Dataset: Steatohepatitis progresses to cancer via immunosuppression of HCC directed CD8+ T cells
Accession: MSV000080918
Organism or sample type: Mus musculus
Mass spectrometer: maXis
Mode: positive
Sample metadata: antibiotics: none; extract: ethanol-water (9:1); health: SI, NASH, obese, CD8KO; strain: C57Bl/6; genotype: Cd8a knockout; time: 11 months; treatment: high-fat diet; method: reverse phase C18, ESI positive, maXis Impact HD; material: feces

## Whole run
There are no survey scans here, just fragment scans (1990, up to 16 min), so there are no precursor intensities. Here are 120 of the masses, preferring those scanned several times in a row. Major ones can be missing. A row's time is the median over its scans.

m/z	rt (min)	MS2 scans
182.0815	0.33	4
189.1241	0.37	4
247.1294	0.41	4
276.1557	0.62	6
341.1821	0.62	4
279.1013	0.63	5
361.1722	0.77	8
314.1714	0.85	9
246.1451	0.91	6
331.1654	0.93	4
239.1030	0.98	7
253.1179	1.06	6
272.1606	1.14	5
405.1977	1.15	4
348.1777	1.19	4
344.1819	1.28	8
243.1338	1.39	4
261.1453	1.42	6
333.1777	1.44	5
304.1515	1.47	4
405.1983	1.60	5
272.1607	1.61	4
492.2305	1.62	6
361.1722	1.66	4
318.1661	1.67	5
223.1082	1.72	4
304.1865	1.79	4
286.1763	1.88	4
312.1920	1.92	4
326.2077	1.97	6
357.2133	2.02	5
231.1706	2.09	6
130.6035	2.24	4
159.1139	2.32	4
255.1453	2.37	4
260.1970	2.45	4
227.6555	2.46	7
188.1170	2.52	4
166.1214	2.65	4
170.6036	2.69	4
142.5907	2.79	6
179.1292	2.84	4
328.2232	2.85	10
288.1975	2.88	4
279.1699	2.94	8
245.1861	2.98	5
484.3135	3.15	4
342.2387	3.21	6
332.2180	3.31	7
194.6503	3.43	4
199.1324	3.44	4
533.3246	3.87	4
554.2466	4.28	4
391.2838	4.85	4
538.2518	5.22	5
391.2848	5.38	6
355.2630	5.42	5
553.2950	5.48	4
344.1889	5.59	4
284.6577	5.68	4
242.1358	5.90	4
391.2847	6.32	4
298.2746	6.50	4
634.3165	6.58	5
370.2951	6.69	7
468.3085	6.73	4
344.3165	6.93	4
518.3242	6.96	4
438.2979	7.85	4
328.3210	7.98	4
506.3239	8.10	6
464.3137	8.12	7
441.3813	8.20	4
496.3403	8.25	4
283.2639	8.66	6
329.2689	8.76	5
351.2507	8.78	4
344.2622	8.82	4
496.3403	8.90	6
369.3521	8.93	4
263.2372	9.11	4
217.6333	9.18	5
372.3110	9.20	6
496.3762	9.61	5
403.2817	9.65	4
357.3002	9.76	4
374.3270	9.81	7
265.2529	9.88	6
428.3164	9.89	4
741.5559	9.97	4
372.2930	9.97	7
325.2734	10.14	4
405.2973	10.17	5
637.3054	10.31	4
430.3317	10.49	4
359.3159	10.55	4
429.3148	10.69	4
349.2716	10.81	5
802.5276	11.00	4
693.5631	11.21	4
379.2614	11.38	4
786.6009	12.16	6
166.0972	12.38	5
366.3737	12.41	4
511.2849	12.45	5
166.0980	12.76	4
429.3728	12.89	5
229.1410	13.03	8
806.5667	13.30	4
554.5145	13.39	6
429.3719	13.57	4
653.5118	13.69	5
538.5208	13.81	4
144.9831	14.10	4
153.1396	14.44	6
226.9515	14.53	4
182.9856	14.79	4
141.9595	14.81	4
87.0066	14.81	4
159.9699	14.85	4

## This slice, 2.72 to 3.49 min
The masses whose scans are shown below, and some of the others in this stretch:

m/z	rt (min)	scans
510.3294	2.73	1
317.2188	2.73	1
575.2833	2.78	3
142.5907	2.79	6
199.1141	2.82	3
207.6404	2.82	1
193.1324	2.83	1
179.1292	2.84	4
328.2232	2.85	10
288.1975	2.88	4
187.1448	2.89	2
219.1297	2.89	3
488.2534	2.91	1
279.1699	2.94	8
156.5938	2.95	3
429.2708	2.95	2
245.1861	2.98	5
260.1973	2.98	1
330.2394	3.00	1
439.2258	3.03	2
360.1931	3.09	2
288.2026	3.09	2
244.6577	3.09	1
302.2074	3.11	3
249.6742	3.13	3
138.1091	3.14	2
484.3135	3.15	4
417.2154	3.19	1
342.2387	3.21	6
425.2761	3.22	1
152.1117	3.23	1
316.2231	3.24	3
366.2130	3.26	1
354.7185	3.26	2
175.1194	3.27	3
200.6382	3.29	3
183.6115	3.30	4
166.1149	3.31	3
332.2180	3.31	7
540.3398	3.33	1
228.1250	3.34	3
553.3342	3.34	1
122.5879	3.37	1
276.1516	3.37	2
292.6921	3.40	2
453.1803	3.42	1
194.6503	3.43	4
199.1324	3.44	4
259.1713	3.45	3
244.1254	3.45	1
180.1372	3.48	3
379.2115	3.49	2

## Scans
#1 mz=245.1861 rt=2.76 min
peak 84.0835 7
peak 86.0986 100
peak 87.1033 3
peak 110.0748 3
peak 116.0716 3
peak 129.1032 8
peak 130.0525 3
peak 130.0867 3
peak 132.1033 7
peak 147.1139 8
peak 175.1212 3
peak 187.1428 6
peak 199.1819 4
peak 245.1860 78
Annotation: Composition C12H25N2O3+; not identified further. A better scan would help confirm this. Some main peaks are unassigned, so the spectrum may be mixed.

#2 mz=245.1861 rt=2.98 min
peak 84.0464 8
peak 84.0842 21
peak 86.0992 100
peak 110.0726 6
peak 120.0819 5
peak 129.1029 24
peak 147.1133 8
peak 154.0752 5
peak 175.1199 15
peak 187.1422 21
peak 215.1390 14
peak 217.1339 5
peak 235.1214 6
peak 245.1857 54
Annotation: Composition C12H25N2O3+; not identified further. A better scan would help confirm this.

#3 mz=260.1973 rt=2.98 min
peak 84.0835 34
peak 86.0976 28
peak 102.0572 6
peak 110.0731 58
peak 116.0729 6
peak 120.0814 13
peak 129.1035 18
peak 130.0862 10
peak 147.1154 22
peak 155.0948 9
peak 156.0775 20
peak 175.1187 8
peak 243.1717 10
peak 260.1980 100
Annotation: C12H26N3O3+; most likely C12H25N3O3 as [M+H]+. No structure assigned. Class: Carboxylic acids and derivatives.
Possible structures for C12H25N3O3 [M+H]+ (probability): leucyllysine, CC(C)CC(N)C(=O)NC(CCCCN)C(=O)O: 10%; isoleucyl-lysine, CCC(C)C(N)C(=O)NC(CCCCN)C(=O)O: 9%; Lysyl-Isoleucine, CCC(C)C(NC(=O)C(N)CCCCN)C(=O)O: 4%; H-Lys-Leu-OH, CC(C)CC(NC(=O)C(N)CCCCN)C(=O)O: 4%; none of these: 73%
Annotated peaks: 86.0976 = C5H12N+ loss of C7H14N2O3; 120.0814 = C8H10N+; 129.1035 = C6H13N2O+ loss of C6H13NO2; 130.0862 = C6H12NO2+ loss of C6H14N2O; 243.1717 = C12H23N2O3+ loss of NH3; 260.1980 = precursor

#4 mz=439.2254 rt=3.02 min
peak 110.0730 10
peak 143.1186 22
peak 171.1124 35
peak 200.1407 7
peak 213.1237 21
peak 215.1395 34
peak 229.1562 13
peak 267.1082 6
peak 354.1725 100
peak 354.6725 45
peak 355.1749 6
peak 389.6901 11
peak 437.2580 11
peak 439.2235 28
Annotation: Fragments with one fitting formula: 143.1186 C7H15N2O+.

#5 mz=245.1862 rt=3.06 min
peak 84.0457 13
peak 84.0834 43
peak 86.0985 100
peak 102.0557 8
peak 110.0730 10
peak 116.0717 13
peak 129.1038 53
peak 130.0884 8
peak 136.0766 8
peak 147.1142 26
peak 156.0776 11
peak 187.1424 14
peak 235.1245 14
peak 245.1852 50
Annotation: Fragments with one fitting formula: 116.0717 C5H10NO2+, 102.0557 C4H8NO2+.

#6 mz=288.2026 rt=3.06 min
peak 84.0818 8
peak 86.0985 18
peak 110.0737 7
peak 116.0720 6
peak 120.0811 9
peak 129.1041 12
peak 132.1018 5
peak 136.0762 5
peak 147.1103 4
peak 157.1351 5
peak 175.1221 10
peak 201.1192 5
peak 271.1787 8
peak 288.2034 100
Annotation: Fragments with one fitting formula: 84.0818 C5H10N+. Commonly read as 84.0818 (lysine or pipecolate immonium), though other structures fit.

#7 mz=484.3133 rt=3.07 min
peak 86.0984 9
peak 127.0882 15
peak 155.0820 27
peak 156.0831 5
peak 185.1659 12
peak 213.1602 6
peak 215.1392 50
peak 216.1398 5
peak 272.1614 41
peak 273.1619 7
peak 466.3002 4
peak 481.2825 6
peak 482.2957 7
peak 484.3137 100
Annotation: C23H42N5O6+; most likely C23H41N5O6 as [M+H]+. No structure assigned. Class: Polypeptides.
Possible structures for C23H41N5O6 [M+H]+ (probability): CC(C)CC(NC(=O)C(N)C(C)C)C(=O)NCC(=O)N1CCCC1C(=O)NC(C(=O)O)C(C)C: 21%; CCC(C)C(NC(=O)C(N)C(C)C)C(=O)NCC(=O)N1CCCC1C(=O)NC(C(=O)O)C(C)C (in silico): 6%; CCC(C)C(N)C(=O)NC(C(=O)NCC(=O)N1CCCC1C(=O)NC(C(=O)O)C(C)C)C(C)C (in silico): 3%; none of these: 70%
Annotated peaks: 155.0820 = C7H11N2O2+; 185.1659 = C10H21N2O+; 213.1602 = C11H21N2O2+; 215.1392 = C10H19N2O3+; 272.1614 = C12H22N3O4+; 484.3137 = precursor

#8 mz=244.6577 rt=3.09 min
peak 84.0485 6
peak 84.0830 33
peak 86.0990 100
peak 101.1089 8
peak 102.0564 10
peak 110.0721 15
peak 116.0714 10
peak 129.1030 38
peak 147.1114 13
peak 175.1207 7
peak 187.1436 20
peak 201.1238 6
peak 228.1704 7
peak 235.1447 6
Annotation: No confident match or formula.

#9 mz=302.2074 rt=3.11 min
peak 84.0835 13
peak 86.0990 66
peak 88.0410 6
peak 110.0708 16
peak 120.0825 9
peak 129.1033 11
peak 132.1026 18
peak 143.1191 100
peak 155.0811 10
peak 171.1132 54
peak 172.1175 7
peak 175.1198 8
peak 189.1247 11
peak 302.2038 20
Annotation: C14H28N3O4+; most likely C14H27N3O4 as [M+H]+. No structure assigned. A better scan would help confirm this.
Possible structures for C14H27N3O4 [M+H]+ (probability): Gly-Leu-Ile, CCC(C)C(NC(=O)C(CC(C)C)NC(=O)CN)C(=O)O: 11%; Gly-Ile-Ile, CCC(C)C(NC(=O)C(NC(=O)CN)C(C)CC)C(=O)O: 7%; Gly-Ile-Leu, CCC(C)C(NC(=O)CN)C(=O)NC(CC(C)C)C(=O)O: 7%; Ala-Val-Leu, CC(C)CC(NC(=O)C(NC(=O)C(C)N)C(C)C)C(=O)O: 4%; none of these: 71%
Annotated peaks: 110.0708 = C5H8N3+ loss of C9H20O4; 129.1033 = C6H13N2O+ loss of C8H15NO3; 132.1026 = C6H14NO2+ loss of C8H14N2O2; 143.1191 = C7H15N2O+ loss of C7H13NO3; 171.1132 = C8H15N2O2+ loss of C6H13NO2; 189.1247 = C8H17N2O3+ loss of C6H11NO

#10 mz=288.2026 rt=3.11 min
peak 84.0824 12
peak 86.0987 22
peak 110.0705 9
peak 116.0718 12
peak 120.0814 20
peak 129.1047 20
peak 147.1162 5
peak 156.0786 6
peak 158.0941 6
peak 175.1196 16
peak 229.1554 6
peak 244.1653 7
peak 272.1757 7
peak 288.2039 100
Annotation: Unknown.

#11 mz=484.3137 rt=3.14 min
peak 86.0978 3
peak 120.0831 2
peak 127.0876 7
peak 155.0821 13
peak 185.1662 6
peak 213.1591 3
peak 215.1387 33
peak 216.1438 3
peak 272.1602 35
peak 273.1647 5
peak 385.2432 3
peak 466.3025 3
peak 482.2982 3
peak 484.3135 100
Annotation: C23H42N5O6+; most likely C23H41N5O6 as [M+H]+. No structure assigned. Class: Polypeptides.
Possible structures for C23H41N5O6 [M+H]+ (probability): CC(C)CC(NC(=O)C(N)C(C)C)C(=O)NCC(=O)N1CCCC1C(=O)NC(C(=O)O)C(C)C: 21%; CCC(C)C(NC(=O)C(N)C(C)C)C(=O)NCC(=O)N1CCCC1C(=O)NC(C(=O)O)C(C)C (in silico): 6%; CCC(C)C(N)C(=O)NC(C(=O)NCC(=O)N1CCCC1C(=O)NC(C(=O)O)C(C)C)C(C)C (in silico): 3%; none of these: 70%
Annotated peaks: 127.0876 = C6H11N2O+; 155.0821 = C7H11N2O2+; 185.1662 = C10H21N2O+; 272.1602 = C12H22N3O4+; 466.3025 = C23H40N5O5+ loss of H2O; 484.3135 = precursor

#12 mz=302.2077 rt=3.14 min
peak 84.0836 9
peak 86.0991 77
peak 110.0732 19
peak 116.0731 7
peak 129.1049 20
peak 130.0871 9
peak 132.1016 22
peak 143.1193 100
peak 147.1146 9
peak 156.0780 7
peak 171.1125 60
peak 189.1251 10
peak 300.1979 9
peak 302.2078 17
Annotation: C14H28N3O4+; most likely C14H27N3O4 as [M+H]+. No structure assigned. A better scan would help confirm this.
Possible structures for C14H27N3O4 [M+H]+ (probability): Gly-Leu-Ile, CCC(C)C(NC(=O)C(CC(C)C)NC(=O)CN)C(=O)O: 11%; Gly-Ile-Ile, CCC(C)C(NC(=O)C(NC(=O)CN)C(C)CC)C(=O)O: 7%; Gly-Ile-Leu, CCC(C)C(NC(=O)CN)C(=O)NC(CC(C)C)C(=O)O: 7%; Ala-Val-Leu, CC(C)CC(NC(=O)C(NC(=O)C(C)N)C(C)C)C(=O)O: 4%; none of these: 71%
Annotated peaks: 130.0871 = C6H12NO2+ loss of C8H16N2O2; 132.1016 = C6H14NO2+ loss of C8H14N2O2; 143.1193 = C7H15N2O+ loss of C7H13NO3; 156.0780 = C6H10N3O2+ loss of C8H18O2; 171.1125 = C8H15N2O2+ loss of C6H13NO2; 189.1251 = C8H17N2O3+ loss of C6H11NO; 302.2078 = precursor

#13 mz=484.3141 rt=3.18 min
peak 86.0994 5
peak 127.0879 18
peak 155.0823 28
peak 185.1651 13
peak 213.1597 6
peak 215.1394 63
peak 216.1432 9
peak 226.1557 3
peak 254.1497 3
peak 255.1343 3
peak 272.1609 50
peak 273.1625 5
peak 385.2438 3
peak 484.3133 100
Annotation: [M+H]+ of C23H41N5O6; a weak lead is CC(C)CC(NC(=O)C(N)C(C)C)C(=O)NCC(=O)N1CCCC1C(=O)NC(C(=O)O)C(C)C or something close to it. Class: Polypeptides.
Possible structures for C23H41N5O6 [M+H]+ (probability): CC(C)CC(NC(=O)C(N)C(C)C)C(=O)NCC(=O)N1CCCC1C(=O)NC(C(=O)O)C(C)C: 37%; CCC(C)C(NC(=O)C(N)C(C)C)C(=O)NCC(=O)N1CCCC1C(=O)NC(C(=O)O)C(C)C (in silico): 4%; CCC(C)C(N)C(=O)NC(C(=O)NCC(=O)N1CCCC1C(=O)NC(C(=O)O)C(C)C)C(C)C (in silico): 4%; none of these: 55%
Annotated peaks: 127.0879 = C6H11N2O+; 155.0823 = C7H11N2O2+; 185.1651 = C10H21N2O+; 213.1597 = C11H21N2O2+; 215.1394 = C10H19N2O3+; 226.1557 = C11H20N3O2+; 254.1497 = C12H20N3O3+; 255.1343 = C12H19N2O4+; 272.1609 = C12H22N3O4+; 484.3133 = precursor

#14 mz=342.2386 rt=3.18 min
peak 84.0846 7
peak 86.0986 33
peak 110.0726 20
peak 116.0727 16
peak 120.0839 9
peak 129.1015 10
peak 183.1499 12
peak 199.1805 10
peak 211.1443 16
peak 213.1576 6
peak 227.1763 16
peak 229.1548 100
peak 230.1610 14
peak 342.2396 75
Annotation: [M+H]+ of C17H31N3O4; a weak lead is diprotin A, CCC(C)C(N)C(=O)N1CCCC1C(=O)NC(C(=O)O)C(C)CC or something close to it. Class: Carboxylic acids and derivatives.
Possible structures for C17H31N3O4 [M+H]+ (probability): diprotin A, CCC(C)C(N)C(=O)N1CCCC1C(=O)NC(C(=O)O)C(C)CC: 23%; Ile-Ile-Pro, CCC(C)C(N)C(=O)NC(C(=O)N1CCCC1C(=O)O)C(C)CC: 5%; Leu-Ile-Pro, CCC(C)C(NC(=O)C(N)CC(C)C)C(=O)N1CCCC1C(=O)O: 5%; Leu-Pro-Ile, CCC(C)C(NC(=O)C1CCCN1C(=O)C(N)CC(C)C)C(=O)O: 4%; Ile-Leu-Pro, CCC(C)C(N)C(=O)NC(CC(C)C)C(=O)N1CCCC1C(=O)O: 4%; none of these: 59%
Annotated peaks: 110.0726 = C5H8N3+; 183.1499 = C10H19N2O+ loss of C7H13NO3; 199.1805 = C11H23N2O+ loss of C6H9NO3; 211.1443 = C11H19N2O2+ loss of C6H13NO2; 227.1763 = C12H23N2O2+ loss of C5H9NO2; 229.1548 = C11H21N2O3+ loss of C6H11NO; 342.2396 = precursor

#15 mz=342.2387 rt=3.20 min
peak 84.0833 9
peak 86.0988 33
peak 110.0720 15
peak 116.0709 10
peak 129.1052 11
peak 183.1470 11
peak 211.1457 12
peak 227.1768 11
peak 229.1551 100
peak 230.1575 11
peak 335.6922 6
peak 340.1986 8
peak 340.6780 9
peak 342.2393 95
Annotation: C17H32N3O4+; most likely C17H31N3O4 as [M+H]+. No structure assigned. A better scan would help confirm this.
Possible structures for C17H31N3O4 [M+H]+ (probability): diprotin A, CCC(C)C(N)C(=O)N1CCCC1C(=O)NC(C(=O)O)C(C)CC: 29%; Leu-Pro-Ile, CCC(C)C(NC(=O)C1CCCN1C(=O)C(N)CC(C)C)C(=O)O: 8%; Ile-Pro-Leu, CCC(C)C(N)C(=O)N1CCCC1C(=O)NC(CC(C)C)C(=O)O: 4%; none of these: 59%
Annotated peaks: 110.0720 = C5H8N3+; 116.0709 = C5H10NO2+; 211.1457 = C11H19N2O2+ loss of C6H13NO2; 227.1768 = C12H23N2O2+ loss of C5H9NO2; 229.1551 = C11H21N2O3+ loss of C6H11NO; 342.2393 = precursor

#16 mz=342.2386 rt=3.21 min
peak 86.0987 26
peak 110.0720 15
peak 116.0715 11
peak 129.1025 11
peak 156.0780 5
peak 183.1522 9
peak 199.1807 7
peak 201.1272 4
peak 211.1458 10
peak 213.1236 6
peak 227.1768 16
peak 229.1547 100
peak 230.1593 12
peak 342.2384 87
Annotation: [M+H]+ of C17H31N3O4; probably diprotin A, CCC(C)C(N)C(=O)N1CCCC1C(=O)NC(C(=O)O)C(C)CC or a near isomer. Class: Carboxylic acids and derivatives.
Possible structures for C17H31N3O4 [M+H]+ (probability): diprotin A, CCC(C)C(N)C(=O)N1CCCC1C(=O)NC(C(=O)O)C(C)CC: 31%; Leu-Pro-Ile, CCC(C)C(NC(=O)C1CCCN1C(=O)C(N)CC(C)C)C(=O)O: 6%; Ile-Pro-Leu, CCC(C)C(N)C(=O)N1CCCC1C(=O)NC(CC(C)C)C(=O)O: 4%; Leu-Pro-Leu, CC(C)CC(N)C(=O)N1CCCC1C(=O)NC(CC(C)C)C(=O)O: 3%; none of these: 56%
Annotated peaks: 110.0720 = C5H8N3+; 116.0715 = C5H10NO2+; 129.1025 = C6H13N2O+; 156.0780 = C6H10N3O2+ loss of C11H22O2; 199.1807 = C11H23N2O+ loss of C6H9NO3; 201.1272 = C14H17O+; 211.1458 = C11H19N2O2+ loss of C6H13NO2; 213.1236 = C10H17N2O3+ loss of C7H15NO; 227.1768 = C12H23N2O2+ loss of C5H9NO2; 229.1547 = C11H21N2O3+ loss of C6H11NO; 342.2384 = precursor

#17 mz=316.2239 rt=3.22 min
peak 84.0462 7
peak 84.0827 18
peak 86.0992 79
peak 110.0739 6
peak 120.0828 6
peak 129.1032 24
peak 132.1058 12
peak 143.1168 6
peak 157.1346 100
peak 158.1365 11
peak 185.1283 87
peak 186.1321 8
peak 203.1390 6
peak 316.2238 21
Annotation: Fragments with one fitting formula: 157.1346 C8H17N2O+, 129.1032 C6H13N2O+.

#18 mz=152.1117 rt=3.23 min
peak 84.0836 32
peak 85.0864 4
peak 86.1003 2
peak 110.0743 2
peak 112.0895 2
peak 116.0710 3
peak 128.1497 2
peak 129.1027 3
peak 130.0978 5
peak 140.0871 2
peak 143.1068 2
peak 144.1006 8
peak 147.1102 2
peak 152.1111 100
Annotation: No annotation.

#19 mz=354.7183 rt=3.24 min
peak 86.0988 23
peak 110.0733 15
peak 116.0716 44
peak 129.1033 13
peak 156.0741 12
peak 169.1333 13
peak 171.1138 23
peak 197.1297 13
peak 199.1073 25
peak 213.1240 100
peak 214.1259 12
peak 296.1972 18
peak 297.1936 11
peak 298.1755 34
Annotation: Fragments with one fitting formula: 129.1033 C6H13N2O+, 116.0716 C5H10NO2+.

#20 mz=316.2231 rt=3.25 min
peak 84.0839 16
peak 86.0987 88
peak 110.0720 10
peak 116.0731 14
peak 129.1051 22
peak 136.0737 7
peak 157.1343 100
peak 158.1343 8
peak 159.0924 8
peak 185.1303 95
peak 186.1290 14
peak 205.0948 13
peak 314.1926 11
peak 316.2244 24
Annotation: Fragments with one fitting formula: 157.1343 C8H17N2O+.

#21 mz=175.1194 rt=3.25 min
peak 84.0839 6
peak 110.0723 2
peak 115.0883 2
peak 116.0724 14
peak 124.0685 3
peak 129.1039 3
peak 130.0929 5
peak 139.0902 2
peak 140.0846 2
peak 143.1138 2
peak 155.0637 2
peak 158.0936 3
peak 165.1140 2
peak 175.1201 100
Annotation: Ion formula probably C6H15N4O2+.

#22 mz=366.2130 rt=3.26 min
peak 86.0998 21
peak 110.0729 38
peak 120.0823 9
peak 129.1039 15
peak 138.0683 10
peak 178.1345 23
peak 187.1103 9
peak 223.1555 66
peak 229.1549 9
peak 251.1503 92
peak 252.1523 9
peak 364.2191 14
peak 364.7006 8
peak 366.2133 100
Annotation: C17H28N5O4+; most likely C17H27N5O4 as [M+H]+. No structure assigned. Class: Carboxylic acids and derivatives.
Annotated peaks: 138.0683 = C8H10O2+•; 178.1345 = C10H16N3+ loss of C7H12N2O4; 223.1555 = C11H19N4O+ loss of C6H9NO3; 229.1549 = C11H21N2O3+ loss of C6H7N3O; 251.1503 = C12H19N4O2+ loss of C5H9NO2; 366.2133 = precursor

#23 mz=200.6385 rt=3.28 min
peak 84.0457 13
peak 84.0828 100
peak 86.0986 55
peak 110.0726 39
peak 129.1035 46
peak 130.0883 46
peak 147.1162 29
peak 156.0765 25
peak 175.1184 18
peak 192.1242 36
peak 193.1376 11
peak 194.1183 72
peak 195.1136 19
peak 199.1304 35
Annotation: Not annotated.

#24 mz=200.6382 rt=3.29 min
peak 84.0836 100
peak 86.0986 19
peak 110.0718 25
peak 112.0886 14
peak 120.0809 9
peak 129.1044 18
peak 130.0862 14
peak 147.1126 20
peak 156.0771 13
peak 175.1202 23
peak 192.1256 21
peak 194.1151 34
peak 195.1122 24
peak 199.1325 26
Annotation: Unknown.

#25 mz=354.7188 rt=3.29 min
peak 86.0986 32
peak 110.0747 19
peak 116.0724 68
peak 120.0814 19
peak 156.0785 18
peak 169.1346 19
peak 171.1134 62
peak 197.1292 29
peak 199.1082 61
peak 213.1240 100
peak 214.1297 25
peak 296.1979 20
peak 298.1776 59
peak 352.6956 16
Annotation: Fragments with one fitting formula: 120.0814 C8H10N+. Commonly read as 120.0814 (phenylalanine immonium), though other structures fit.

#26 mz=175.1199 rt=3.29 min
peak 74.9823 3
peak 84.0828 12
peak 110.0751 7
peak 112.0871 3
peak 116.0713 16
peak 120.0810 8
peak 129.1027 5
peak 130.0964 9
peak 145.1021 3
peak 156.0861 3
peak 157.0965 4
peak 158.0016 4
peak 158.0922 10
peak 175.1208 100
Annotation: [M+H]+ of C6H14N4O2; a weak lead is Arginine, NC(N)=NCCCC(N)C(=O)O or something close to it.

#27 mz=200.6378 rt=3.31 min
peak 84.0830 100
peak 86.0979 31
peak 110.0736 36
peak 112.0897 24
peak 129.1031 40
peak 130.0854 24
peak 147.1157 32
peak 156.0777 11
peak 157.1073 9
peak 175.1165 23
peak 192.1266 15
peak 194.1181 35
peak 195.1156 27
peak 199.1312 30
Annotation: No annotation.

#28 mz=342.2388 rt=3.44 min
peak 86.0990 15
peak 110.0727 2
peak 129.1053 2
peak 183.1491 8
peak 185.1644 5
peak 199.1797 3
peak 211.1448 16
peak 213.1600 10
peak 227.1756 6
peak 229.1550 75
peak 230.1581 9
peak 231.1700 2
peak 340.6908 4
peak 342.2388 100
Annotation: [M+H]+ of C17H31N3O4; a weak lead is diprotin A, CCC(C)C(N)C(=O)N1CCCC1C(=O)NC(C(=O)O)C(C)CC or something close to it. Class: Carboxylic acids and derivatives.
Possible structures for C17H31N3O4 [M+H]+ (probability): diprotin A, CCC(C)C(N)C(=O)N1CCCC1C(=O)NC(C(=O)O)C(C)CC: 16%; none of these: 84%
Annotated peaks: 183.1491 = C10H19N2O+ loss of C7H13NO3; 211.1448 = C11H19N2O2+ loss of C6H13NO2; 213.1600 = C11H21N2O2+ loss of C6H11NO2; 227.1756 = C12H23N2O2+ loss of C5H9NO2; 229.1550 = C11H21N2O3+ loss of C6H11NO; 342.2388 = precursor

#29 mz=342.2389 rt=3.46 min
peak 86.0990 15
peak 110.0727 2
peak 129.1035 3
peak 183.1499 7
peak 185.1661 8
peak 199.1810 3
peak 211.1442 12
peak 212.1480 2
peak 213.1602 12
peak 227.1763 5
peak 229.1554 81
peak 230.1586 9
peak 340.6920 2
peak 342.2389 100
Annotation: Level 3: C17H31N3O4 | [M+H]+ | diprotin A or isomer | CCC(C)C(N)C(=O)N1CCCC1C(=O)NC(C(=O)O)C(C)CC. (Carboxylic acids and derivatives).
Annotated peaks: 183.1499 = C10H19N2O+ loss of C7H13NO3; 211.1442 = C11H19N2O2+ loss of C6H13NO2; 229.1554 = C11H21N2O3+ loss of C6H11NO; 342.2389 = precursor

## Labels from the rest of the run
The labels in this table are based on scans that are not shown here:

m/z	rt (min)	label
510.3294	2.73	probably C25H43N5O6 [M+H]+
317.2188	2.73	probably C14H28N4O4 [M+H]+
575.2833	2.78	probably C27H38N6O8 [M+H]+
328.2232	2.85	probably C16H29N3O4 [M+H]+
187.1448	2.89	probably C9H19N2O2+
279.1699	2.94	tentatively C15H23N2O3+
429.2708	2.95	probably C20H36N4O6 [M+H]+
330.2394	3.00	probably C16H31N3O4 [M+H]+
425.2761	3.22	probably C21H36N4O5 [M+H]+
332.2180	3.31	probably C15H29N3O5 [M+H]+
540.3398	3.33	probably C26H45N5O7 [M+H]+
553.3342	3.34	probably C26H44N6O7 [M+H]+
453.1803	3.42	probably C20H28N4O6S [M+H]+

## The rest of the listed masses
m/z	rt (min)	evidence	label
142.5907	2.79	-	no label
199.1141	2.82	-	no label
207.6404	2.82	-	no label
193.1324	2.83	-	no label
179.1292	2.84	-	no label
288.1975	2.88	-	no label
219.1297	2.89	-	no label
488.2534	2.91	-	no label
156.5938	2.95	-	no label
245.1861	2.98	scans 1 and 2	probably C12H25N2O3+ (the spectrum may be mixed)
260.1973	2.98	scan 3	probably C12H25N3O3 [M+H]+
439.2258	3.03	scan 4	no label
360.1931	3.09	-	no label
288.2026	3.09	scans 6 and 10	no label
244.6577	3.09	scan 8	no label
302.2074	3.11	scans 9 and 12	probably C14H27N3O4 [M+H]+
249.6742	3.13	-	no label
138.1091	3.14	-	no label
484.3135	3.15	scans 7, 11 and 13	tentatively CC(C)CC(NC(=O)C(N)C(C)C)C(=O)NCC(=O)N1CCCC1C(=O)NC(C(=O)O)C(C)C or an isomer, C23H41N5O6 [M+H]+
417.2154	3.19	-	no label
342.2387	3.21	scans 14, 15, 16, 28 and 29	likely diprotin A or an isomer, C17H31N3O4 [M+H]+
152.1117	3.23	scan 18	no label
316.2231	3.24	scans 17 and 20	no label
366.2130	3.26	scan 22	probably C17H27N5O4 [M+H]+
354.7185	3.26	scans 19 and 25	no label
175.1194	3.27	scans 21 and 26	tentatively Arginine or an isomer, C6H14N4O2 [M+H]+
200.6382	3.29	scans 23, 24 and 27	no label
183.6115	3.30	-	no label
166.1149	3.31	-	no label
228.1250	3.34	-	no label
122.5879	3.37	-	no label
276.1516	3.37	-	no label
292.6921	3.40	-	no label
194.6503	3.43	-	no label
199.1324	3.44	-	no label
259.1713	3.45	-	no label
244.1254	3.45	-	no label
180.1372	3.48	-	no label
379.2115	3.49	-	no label